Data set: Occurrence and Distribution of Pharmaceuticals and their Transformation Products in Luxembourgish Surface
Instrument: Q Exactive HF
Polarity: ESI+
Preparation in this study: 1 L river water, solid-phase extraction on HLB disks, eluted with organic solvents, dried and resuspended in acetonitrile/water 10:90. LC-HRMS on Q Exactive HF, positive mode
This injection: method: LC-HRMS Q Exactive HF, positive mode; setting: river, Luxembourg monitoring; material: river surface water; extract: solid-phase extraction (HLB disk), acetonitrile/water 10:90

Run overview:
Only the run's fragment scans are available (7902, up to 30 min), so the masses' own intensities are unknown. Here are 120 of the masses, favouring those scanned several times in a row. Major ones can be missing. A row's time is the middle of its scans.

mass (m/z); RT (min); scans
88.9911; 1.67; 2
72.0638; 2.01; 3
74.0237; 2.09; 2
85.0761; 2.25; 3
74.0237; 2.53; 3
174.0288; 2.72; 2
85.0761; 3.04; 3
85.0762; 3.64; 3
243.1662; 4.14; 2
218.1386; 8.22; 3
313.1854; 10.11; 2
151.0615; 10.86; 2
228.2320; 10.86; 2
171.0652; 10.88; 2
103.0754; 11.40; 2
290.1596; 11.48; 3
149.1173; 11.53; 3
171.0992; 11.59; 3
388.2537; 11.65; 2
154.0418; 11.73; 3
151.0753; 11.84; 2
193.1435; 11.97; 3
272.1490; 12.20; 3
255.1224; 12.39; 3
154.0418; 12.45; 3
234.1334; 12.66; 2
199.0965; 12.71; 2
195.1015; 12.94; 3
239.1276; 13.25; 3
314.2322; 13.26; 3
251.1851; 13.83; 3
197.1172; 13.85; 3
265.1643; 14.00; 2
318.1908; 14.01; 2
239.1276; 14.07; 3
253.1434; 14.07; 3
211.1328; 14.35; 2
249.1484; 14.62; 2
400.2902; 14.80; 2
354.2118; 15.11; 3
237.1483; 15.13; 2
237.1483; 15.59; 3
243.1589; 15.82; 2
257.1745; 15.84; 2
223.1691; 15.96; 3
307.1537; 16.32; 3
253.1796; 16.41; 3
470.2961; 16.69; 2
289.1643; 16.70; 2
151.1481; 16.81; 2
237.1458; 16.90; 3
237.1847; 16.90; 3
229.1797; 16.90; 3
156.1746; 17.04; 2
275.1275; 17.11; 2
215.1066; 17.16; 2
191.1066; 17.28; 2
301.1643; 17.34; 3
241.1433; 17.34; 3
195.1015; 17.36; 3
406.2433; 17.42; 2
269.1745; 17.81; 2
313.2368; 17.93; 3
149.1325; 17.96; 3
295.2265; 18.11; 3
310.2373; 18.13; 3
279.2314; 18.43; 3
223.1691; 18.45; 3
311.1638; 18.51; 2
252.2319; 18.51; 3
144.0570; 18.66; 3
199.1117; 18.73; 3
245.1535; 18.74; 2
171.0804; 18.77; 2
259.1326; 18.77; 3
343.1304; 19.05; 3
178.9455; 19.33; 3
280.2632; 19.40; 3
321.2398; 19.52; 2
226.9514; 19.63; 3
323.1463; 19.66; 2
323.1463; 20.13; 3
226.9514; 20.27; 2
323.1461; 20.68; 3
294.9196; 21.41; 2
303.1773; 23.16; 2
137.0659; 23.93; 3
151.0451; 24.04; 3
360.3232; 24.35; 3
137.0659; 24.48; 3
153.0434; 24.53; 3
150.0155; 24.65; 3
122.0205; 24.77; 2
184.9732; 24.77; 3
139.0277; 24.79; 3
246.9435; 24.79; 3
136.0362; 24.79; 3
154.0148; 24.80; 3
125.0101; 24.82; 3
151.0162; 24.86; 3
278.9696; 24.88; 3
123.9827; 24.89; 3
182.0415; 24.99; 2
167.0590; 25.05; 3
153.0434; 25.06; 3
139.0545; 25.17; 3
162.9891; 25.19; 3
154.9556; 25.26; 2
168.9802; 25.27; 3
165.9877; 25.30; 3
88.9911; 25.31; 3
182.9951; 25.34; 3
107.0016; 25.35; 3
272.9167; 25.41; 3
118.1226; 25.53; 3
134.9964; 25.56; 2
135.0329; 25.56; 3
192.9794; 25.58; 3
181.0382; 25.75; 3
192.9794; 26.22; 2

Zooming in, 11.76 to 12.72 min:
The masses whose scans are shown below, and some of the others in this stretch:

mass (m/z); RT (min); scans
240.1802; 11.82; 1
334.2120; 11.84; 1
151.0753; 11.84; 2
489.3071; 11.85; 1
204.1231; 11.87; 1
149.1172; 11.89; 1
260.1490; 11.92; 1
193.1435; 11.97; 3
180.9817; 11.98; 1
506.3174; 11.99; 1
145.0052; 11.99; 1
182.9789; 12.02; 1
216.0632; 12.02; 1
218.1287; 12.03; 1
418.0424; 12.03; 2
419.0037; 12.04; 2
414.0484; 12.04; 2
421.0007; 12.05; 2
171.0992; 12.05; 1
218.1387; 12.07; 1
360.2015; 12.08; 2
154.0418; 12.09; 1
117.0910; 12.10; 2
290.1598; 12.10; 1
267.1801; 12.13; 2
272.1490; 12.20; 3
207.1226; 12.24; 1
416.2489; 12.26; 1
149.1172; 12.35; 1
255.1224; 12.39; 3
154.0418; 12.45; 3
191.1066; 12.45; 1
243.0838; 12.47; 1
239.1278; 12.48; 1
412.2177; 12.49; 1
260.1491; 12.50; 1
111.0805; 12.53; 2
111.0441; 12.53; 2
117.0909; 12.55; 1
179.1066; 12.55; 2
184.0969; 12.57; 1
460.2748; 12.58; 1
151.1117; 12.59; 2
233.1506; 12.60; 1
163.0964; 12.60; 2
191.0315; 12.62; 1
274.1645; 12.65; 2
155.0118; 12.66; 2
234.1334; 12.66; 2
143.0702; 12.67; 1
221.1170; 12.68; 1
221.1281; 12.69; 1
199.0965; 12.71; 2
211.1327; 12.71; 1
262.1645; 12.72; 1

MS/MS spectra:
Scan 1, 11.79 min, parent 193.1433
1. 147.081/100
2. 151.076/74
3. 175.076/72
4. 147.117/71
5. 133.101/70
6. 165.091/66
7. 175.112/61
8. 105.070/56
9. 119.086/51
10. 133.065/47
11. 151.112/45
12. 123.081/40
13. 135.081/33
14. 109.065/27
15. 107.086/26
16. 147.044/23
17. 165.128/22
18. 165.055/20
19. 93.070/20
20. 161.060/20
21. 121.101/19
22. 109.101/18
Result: Best ion formula, uncertain: C9H21O4+. A better scan would help confirm this.

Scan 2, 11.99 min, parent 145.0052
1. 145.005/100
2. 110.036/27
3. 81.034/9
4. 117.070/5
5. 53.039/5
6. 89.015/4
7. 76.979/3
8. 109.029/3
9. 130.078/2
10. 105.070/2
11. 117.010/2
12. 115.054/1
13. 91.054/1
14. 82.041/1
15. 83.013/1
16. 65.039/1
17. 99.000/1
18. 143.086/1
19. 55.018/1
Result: Composition C6H6ClO2+; not identified further. Possibly formed in the source.
Peak assignments:
53.039 C4H5+ loss of C2HClO2
76.979 C2H2ClO+ loss of C4H4O
81.034 C5H5O+ loss of CHClO
89.015 C4H6Cl+ loss of C2O2
109.029 C6H5O2+ loss of HCl
110.036 C6H6O2+•
117.010 C5H6ClO+ loss of CO
145.005 C6H6ClO2+ precursor

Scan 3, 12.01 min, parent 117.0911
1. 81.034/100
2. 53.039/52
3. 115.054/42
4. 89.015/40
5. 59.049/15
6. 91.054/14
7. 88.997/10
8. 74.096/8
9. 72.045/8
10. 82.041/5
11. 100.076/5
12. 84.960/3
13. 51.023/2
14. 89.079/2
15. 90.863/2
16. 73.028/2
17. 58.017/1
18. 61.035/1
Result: Best ion formula, uncertain: C6H13O2+.

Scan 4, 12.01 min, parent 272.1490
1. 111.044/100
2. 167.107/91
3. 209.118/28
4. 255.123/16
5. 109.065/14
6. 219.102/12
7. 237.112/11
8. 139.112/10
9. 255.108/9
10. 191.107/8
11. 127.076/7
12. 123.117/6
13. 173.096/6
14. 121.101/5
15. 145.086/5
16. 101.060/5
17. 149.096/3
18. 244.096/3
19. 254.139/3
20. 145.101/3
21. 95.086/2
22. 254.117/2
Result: Composition C13H22NO5+; not identified further.
Peak assignments:
101.060 C5H9O2+ loss of C8H13NO3
109.065 C7H9O+ loss of C6H13NO4
111.044 C6H7O2+ loss of C7H15NO3
121.101 C9H13+ loss of C4H9NO5
123.117 C9H15+ loss of C4H7NO5
127.076 C7H11O2+ loss of C6H11NO3
139.112 C9H15O+ loss of C4H7NO4
145.086 C7H13O3+ loss of C6H9NO2
167.107 C10H15O2+ loss of C3H7NO3
173.096 C12H13O+
191.107 C12H15O2+
209.118 C12H17O3+ loss of CH5NO2
219.102 C13H15O3+ loss of 2 H2O + NH3
237.112 C13H17O4+ loss of H2O + NH3
255.123 C13H19O5+ loss of NH3

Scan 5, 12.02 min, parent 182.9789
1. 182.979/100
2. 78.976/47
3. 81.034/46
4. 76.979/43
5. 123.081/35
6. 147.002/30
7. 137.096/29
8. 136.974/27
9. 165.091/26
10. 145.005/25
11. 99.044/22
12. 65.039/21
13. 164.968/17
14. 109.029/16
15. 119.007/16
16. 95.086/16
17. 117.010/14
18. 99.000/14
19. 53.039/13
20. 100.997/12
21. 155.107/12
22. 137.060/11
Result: Best ion formula, uncertain: C6H7Cl2O2+. What was isolated is the M+2 isotope of that ion.

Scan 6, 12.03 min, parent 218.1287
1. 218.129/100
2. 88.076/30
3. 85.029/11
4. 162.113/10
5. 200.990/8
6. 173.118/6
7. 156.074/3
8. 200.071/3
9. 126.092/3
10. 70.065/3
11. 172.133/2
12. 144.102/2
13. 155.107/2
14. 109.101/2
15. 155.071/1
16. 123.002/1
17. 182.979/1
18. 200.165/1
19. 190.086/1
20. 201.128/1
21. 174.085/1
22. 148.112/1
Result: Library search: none. Formula: undetermined. Small ions: 155.107 C9H15O2+, 109.101 C8H13+, 70.065 C4H8N+.

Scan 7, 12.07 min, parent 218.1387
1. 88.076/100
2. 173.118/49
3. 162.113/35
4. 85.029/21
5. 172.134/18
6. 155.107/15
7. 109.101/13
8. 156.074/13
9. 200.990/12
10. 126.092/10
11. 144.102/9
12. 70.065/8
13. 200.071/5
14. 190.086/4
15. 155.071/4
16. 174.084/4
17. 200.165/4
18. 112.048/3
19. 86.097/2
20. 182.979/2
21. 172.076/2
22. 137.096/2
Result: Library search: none. Candidate ion formulas, none certain: C10H20NO4+, score 0.89. The first would be C10H19NO4 as [M+H]+. If C10H20NO4+: fragment formulas: 173.118 C9H17O3+, 172.134 C9H18NO2+, 162.113 C7H16NO3+, 155.107 C9H15O2+, 155.071 C8H11O3+, 144.102 C7H14NO2+, 126.092 C7H12NO+, 109.101 C8H13+, 88.076 C4H10NO+, 85.029 C4H5O2+, 70.065 C4H8N+. Losses from the precursor: CH3NO to 173.118, CH2O2 to 172.134.

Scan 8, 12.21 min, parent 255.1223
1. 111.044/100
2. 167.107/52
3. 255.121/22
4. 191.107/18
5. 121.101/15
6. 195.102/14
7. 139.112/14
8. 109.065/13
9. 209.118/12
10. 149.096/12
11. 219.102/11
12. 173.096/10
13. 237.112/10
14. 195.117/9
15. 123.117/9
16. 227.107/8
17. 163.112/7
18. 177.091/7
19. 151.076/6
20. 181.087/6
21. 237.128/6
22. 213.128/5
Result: Composition C13H19O5+; not identified further.
Peak assignments:
109.065 C7H9O+ loss of C6H10O4
111.044 C6H7O2+ loss of C7H12O3
121.101 C9H13+ loss of C4H6O5
123.117 C9H15+ loss of C4H4O5
139.112 C9H15O+ loss of C4H4O4
149.096 C10H13O+ loss of C3H6O4
151.076 C9H11O2+ loss of C4H8O3
163.112 C11H15O+ loss of C2H4O4
167.107 C10H15O2+ loss of C3H4O3
173.096 C12H13O+
177.091 C11H13O2+ loss of C2H6O3
181.087 C10H13O3+ loss of C3H6O2
191.107 C12H15O2+ loss of CH2O2 + H2O
195.102 C11H15O3+ loss of C2H4O2
209.118 C12H17O3+ loss of CH2O2
219.102 C13H15O3+ loss of 2 H2O
237.112 C13H17O4+ loss of H2O
255.121 C13H19O5+ precursor

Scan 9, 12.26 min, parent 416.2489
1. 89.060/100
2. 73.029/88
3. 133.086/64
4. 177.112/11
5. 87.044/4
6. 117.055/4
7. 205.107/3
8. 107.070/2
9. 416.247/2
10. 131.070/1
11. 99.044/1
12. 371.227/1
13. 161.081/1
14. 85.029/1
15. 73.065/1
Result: Ion C17H38NO10+, likely [M+NH4]+ of C17H34O10; structure open.
Ranked candidates for C17H34O10 [M+NH4]+:
O=COCCOCCOCCOCCOCCOCCOCCOCCO (in silico): 0.21
not listed: 0.79
Peak assignments:
73.029 C3H5O2+
87.044 C4H7O2+
89.060 C4H9O2+
133.086 C6H13O3+
177.112 C8H17O4+
416.247 C17H38NO10+ precursor

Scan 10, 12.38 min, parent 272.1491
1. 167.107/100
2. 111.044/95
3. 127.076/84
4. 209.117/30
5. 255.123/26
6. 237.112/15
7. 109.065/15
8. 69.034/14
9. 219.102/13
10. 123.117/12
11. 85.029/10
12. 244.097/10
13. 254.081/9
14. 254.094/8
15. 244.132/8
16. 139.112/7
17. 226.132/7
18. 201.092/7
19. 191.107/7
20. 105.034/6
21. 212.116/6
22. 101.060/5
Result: Composition C13H22NO5+; not identified further.
Peak assignments:
69.034 C4H5O+
85.029 C4H5O2+ loss of C9H17NO3
101.060 C5H9O2+ loss of C8H13NO3
105.034 C7H5O+
109.065 C7H9O+ loss of C6H13NO4
111.044 C6H7O2+ loss of C7H15NO3
123.117 C9H15+ loss of C4H7NO5
127.076 C7H11O2+ loss of C6H11NO3
139.112 C9H15O+ loss of C4H7NO4
167.107 C10H15O2+ loss of C3H7NO3
191.107 C12H15O2+
201.092 C13H13O2+
209.117 C12H17O3+ loss of CH5NO2
219.102 C13H15O3+ loss of 2 H2O + NH3
237.112 C13H17O4+ loss of H2O + NH3
255.123 C13H19O5+ loss of NH3

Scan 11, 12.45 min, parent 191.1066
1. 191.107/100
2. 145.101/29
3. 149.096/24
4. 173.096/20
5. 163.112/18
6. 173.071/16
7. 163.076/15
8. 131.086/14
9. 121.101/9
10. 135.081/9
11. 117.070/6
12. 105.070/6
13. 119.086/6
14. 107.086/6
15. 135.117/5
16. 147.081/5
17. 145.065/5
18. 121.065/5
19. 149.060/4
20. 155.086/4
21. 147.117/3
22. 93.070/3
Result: Composition C12H15O2+; not identified further.
Peak assignments:
93.070 C7H9+ loss of C5H6O2
105.070 C8H9+ loss of C4H6O2
107.086 C8H11+ loss of C4H4O2
117.070 C9H9+ loss of C3H6O2
119.086 C9H11+ loss of C3H4O2
121.065 C8H9O+ loss of C4H6O
121.101 C9H13+ loss of C3H2O2
131.086 C10H11+ loss of C2H4O2
135.081 C9H11O+ loss of C3H4O
135.117 C10H15+ loss of C2O2
145.065 C10H9O+ loss of C2H6O
145.101 C11H13+ loss of CH2O2
147.081 C10H11O+ loss of C2H4O
147.117 C11H15+ loss of CO2
149.060 C9H9O2+ loss of C3H6
149.096 C10H13O+ loss of C2H2O
155.086 C12H11+ loss of 2 H2O
163.076 C10H11O2+ loss of C2H4
163.112 C11H15O+ loss of CO
173.096 C12H13O+ loss of H2O
191.107 C12H15O2+ precursor

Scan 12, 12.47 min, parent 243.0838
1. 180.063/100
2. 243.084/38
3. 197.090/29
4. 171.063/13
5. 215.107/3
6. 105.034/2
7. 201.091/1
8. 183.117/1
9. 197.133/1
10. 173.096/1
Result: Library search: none. Candidate ion formulas, none certain: C9H16NaO6+, score 0.15.

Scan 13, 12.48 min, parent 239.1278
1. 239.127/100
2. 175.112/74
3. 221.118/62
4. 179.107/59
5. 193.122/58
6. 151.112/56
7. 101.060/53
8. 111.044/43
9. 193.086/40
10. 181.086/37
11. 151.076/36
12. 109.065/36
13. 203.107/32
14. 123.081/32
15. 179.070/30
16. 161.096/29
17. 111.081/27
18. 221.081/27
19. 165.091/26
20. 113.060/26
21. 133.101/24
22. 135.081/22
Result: Composition C13H19O4+; not identified further.
Peak assignments:
101.060 C5H9O2+ loss of C8H10O2
109.065 C7H9O+ loss of C6H10O3
111.044 C6H7O2+ loss of C7H12O2
111.081 C7H11O+ loss of C6H8O3
113.060 C6H9O2+ loss of C7H10O2
123.081 C8H11O+ loss of C5H8O3
133.101 C10H13+ loss of C3H6O4
135.081 C9H11O+ loss of C4H8O3
151.076 C9H11O2+ loss of C4H8O2
151.112 C10H15O+ loss of C3H4O3
161.096 C11H13O+ loss of C2H6O3
165.091 C10H13O2+ loss of C3H6O2
175.112 C12H15O+ loss of CH2O2 + H2O
179.070 C10H11O3+ loss of C3H8O
179.107 C11H15O2+ loss of C2H4O2
181.086 C10H13O3+ loss of C3H6O
193.086 C11H13O3+ loss of C2H6O
193.122 C12H17O2+ loss of CH2O2
203.107 C13H15O2+ loss of 2 H2O
221.118 C13H17O3+ loss of H2O
239.127 C13H19O4+ precursor

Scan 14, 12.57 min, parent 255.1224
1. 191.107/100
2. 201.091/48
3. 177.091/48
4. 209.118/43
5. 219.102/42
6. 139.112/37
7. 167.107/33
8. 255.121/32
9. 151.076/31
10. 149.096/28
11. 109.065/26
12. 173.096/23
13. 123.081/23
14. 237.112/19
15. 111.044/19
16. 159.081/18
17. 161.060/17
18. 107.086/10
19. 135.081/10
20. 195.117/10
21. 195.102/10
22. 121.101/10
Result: Ion C13H19O5+, likely [M+H]+ of C13H18O5; structure open.
Peak assignments:
107.086 C8H11+ loss of C5H8O5
109.065 C7H9O+ loss of C6H10O4
111.044 C6H7O2+ loss of C7H12O3
121.101 C9H13+ loss of C4H6O5
123.081 C8H11O+ loss of C5H8O4
135.081 C9H11O+ loss of C4H8O4
139.112 C9H15O+ loss of C4H4O4
149.096 C10H13O+ loss of C3H6O4
151.076 C9H11O2+ loss of C4H8O3
159.081 C11H11O+
161.060 C10H9O2+
167.107 C10H15O2+ loss of C3H4O3
173.096 C12H13O+
177.091 C11H13O2+ loss of C2H6O3
191.107 C12H15O2+ loss of CH2O2 + H2O
195.102 C11H15O3+ loss of C2H4O2
201.091 C13H13O2+ loss of 3 H2O
209.118 C12H17O3+ loss of CH2O2
219.102 C13H15O3+ loss of 2 H2O
237.112 C13H17O4+ loss of H2O
255.121 C13H19O5+ precursor

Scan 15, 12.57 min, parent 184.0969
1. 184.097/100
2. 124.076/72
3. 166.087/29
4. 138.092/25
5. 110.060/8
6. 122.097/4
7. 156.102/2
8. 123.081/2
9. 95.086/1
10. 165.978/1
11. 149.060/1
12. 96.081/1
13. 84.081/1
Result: Ion C9H14NO3+, likely [M+H]+ of C9H13NO3; structure open.
Ranked candidates for C9H13NO3 [M+H]+:
CC1(C)OC(=O)C2C(=O)NCCC21: 0.07
O=C(O)CC12CCCN1C(=O)CC2 (in silico): 0.04
not listed: 0.89
Peak assignments:
110.060 C6H8NO+ loss of C3H6O2
122.097 C8H12N+ loss of CH2O3
124.076 C7H10NO+ loss of C2H4O2
138.092 C8H12NO+ loss of CH2O2
166.087 C9H12NO2+ loss of H2O
184.097 C9H14NO3+ precursor

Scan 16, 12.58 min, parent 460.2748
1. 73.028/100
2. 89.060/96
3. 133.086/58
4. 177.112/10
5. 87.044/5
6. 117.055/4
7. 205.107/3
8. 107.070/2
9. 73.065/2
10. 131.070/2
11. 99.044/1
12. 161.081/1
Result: Ion C19H42NO11+, likely [M+NH4]+ of C19H38O11; structure open. Class: Carboxylic acids and derivatives.
Ranked candidates for C19H38O11 [M+NH4]+:
O=COCCOCCOCCOCCOCCOCCOCCOCCOCCO (in silico): 0.21
not listed: 0.79
Peak assignments:
73.028 C3H5O2+
87.044 C4H7O2+
89.060 C4H9O2+
133.086 C6H13O3+
177.112 C8H17O4+

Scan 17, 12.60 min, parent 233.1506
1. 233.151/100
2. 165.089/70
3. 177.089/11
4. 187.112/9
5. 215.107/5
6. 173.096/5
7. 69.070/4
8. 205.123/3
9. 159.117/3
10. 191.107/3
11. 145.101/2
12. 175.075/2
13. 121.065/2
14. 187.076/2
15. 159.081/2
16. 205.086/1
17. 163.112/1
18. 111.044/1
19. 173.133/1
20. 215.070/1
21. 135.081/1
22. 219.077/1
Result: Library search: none. Formula: undetermined. Losses from the precursor: C4H8 to 177.089, C5H8 to 165.089. Small ions: 69.070 C5H9+.

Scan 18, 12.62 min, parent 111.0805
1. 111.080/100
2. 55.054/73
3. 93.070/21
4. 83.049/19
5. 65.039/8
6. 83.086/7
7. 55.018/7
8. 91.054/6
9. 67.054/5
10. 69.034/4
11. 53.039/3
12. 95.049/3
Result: Composition C7H11O+; not identified further.
Peak assignments:
53.039 C4H5+ loss of C3H6O
55.018 C3H3O+ loss of C4H8
55.054 C4H7+ loss of C3H4O
65.039 C5H5+ loss of C2H6O
67.054 C5H7+ loss of C2H4O
69.034 C4H5O+ loss of C3H6
83.049 C5H7O+ loss of C2H4
83.086 C6H11+ loss of CO
93.070 C7H9+ loss of H2O
111.080 C7H11O+ precursor

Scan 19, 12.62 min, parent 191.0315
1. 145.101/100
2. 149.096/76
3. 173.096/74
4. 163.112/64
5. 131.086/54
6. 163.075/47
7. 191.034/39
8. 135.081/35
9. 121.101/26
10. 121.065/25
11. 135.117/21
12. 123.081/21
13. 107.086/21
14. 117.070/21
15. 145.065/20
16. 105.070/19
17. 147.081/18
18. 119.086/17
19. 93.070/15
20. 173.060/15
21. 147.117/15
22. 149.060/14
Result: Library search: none. Formula: undetermined.

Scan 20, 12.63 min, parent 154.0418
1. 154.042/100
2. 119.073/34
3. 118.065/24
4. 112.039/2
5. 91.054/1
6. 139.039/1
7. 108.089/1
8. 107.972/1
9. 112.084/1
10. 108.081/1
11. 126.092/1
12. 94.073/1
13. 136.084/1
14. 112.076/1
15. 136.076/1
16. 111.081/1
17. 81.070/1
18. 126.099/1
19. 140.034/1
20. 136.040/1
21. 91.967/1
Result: Best ion formula, uncertain: C8H9ClN+. The call may need more than this one scan.
Ranked candidates for C8H8ClN [M+H]+:
5-chloro-2,3-dihydro-1H-indole, Clc1ccc2c(c1)CCN2: 0.09
4-chloro-2,3-dihydro-1H-indole, Clc1cccc2c1CCN2: 0.06
7-chloro-2,3-dihydro-1H-indole, Clc1cccc2c1NCC2: 0.05
not listed: 0.80
Peak assignments:
91.054 C7H7+ loss of CH2ClN
118.065 C8H8N+ loss of HCl
119.073 C8H9N+•
154.042 C8H9ClN+ precursor

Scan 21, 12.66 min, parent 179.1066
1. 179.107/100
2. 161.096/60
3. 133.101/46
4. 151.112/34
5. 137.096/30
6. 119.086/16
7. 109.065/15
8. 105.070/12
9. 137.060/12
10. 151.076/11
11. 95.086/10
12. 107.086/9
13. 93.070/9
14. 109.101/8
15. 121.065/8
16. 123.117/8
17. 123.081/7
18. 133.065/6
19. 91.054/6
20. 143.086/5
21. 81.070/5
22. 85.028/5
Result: Composition C11H15O2+; not identified further.
Peak assignments:
81.070 C6H9+ loss of C5H6O2
85.028 C4H5O2+ loss of C7H10
91.054 C7H7+ loss of C4H8O2
93.070 C7H9+ loss of C4H6O2
95.086 C7H11+ loss of C4H4O2
105.070 C8H9+ loss of C3H6O2
107.086 C8H11+ loss of C3H4O2
109.065 C7H9O+ loss of C4H6O
109.101 C8H13+ loss of C3H2O2
119.086 C9H11+ loss of C2H4O2
121.065 C8H9O+ loss of C3H6O
123.081 C8H11O+ loss of C3H4O
123.117 C9H15+ loss of C2O2
133.065 C9H9O+ loss of C2H6O
133.101 C10H13+ loss of CH2O2
137.060 C8H9O2+ loss of C3H6
137.096 C9H13O+ loss of C2H2O
143.086 C11H11+ loss of 2 H2O
151.076 C9H11O2+ loss of C2H4
151.112 C10H15O+ loss of CO
161.096 C11H13O+ loss of H2O
179.107 C11H15O2+ precursor

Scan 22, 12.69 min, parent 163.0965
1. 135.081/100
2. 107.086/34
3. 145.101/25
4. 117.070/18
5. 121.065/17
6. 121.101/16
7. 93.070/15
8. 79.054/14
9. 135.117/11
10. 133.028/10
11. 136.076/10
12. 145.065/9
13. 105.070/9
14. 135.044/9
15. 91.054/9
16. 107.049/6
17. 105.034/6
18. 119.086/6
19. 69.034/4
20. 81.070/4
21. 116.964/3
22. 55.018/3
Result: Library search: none. Formula: undetermined.

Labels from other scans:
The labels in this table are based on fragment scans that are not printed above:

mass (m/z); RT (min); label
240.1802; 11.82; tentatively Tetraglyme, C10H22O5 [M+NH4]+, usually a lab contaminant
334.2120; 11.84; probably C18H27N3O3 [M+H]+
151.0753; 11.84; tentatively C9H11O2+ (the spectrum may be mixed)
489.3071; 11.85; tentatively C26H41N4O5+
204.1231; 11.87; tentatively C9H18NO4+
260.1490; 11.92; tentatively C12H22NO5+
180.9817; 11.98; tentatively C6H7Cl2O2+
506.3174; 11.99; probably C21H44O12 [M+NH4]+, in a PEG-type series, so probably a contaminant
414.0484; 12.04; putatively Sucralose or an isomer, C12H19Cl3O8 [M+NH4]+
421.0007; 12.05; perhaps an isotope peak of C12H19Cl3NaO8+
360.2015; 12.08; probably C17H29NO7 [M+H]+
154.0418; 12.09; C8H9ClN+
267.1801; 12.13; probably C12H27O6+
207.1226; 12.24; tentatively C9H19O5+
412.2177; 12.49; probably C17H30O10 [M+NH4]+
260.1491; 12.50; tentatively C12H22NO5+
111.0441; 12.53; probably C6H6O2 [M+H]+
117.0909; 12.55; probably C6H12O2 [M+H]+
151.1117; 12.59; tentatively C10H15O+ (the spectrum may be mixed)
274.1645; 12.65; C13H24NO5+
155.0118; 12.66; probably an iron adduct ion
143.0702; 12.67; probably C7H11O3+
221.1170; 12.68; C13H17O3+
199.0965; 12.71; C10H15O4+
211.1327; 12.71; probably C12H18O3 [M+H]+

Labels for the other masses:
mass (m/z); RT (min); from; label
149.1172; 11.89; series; probably a PEG-type polymer or detergent, one of a series with steps of C2H4O
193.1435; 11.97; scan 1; tentatively C9H21O4+, in a PEG-type series, so probably a contaminant
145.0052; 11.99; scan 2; C6H6ClO2+
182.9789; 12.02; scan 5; perhaps an isotope peak of C6H7Cl2O2+
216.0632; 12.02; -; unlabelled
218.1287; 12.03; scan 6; unlabelled
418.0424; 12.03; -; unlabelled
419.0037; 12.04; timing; probably [M+Na]+ of the molecule that gives 414.0484 (putatively Sucralose or an isomer)
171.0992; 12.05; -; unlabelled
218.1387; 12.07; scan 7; unlabelled
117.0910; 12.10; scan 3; tentatively C6H13O2+
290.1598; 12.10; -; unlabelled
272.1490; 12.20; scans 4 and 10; C13H22NO5+
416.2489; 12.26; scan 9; probably C17H34O10 [M+NH4]+, in a PEG-type series, so probably a contaminant
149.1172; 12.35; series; probably a PEG-type polymer or detergent, one of a series with steps of C2H4O
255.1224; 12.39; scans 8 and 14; probably C13H18O5 [M+H]+
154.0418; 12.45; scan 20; tentatively C8H9ClN+
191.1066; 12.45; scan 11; C12H15O2+
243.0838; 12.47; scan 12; unlabelled
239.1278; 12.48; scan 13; C13H19O4+
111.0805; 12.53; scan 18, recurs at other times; C7H11O+ (perhaps background, or a peak's tail)
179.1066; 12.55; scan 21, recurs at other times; C11H15O2+ (perhaps background, or a peak's tail)
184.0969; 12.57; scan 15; probably C9H13NO3 [M+H]+
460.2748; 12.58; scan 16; probably C19H38O11 [M+NH4]+, in a PEG-type series, so probably a contaminant
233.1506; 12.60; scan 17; unlabelled
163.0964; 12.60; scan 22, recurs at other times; unlabelled (perhaps background, or a peak's tail)
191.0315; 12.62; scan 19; unlabelled
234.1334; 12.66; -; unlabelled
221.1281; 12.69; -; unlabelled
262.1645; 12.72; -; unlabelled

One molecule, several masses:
- At 12.04 min, 2 masses probably come from one molecule, putatively Sucralose or an isomer (C12H19Cl3O8): 414.0484 [M+NH4]+ and 419.0037 [M+Na]+.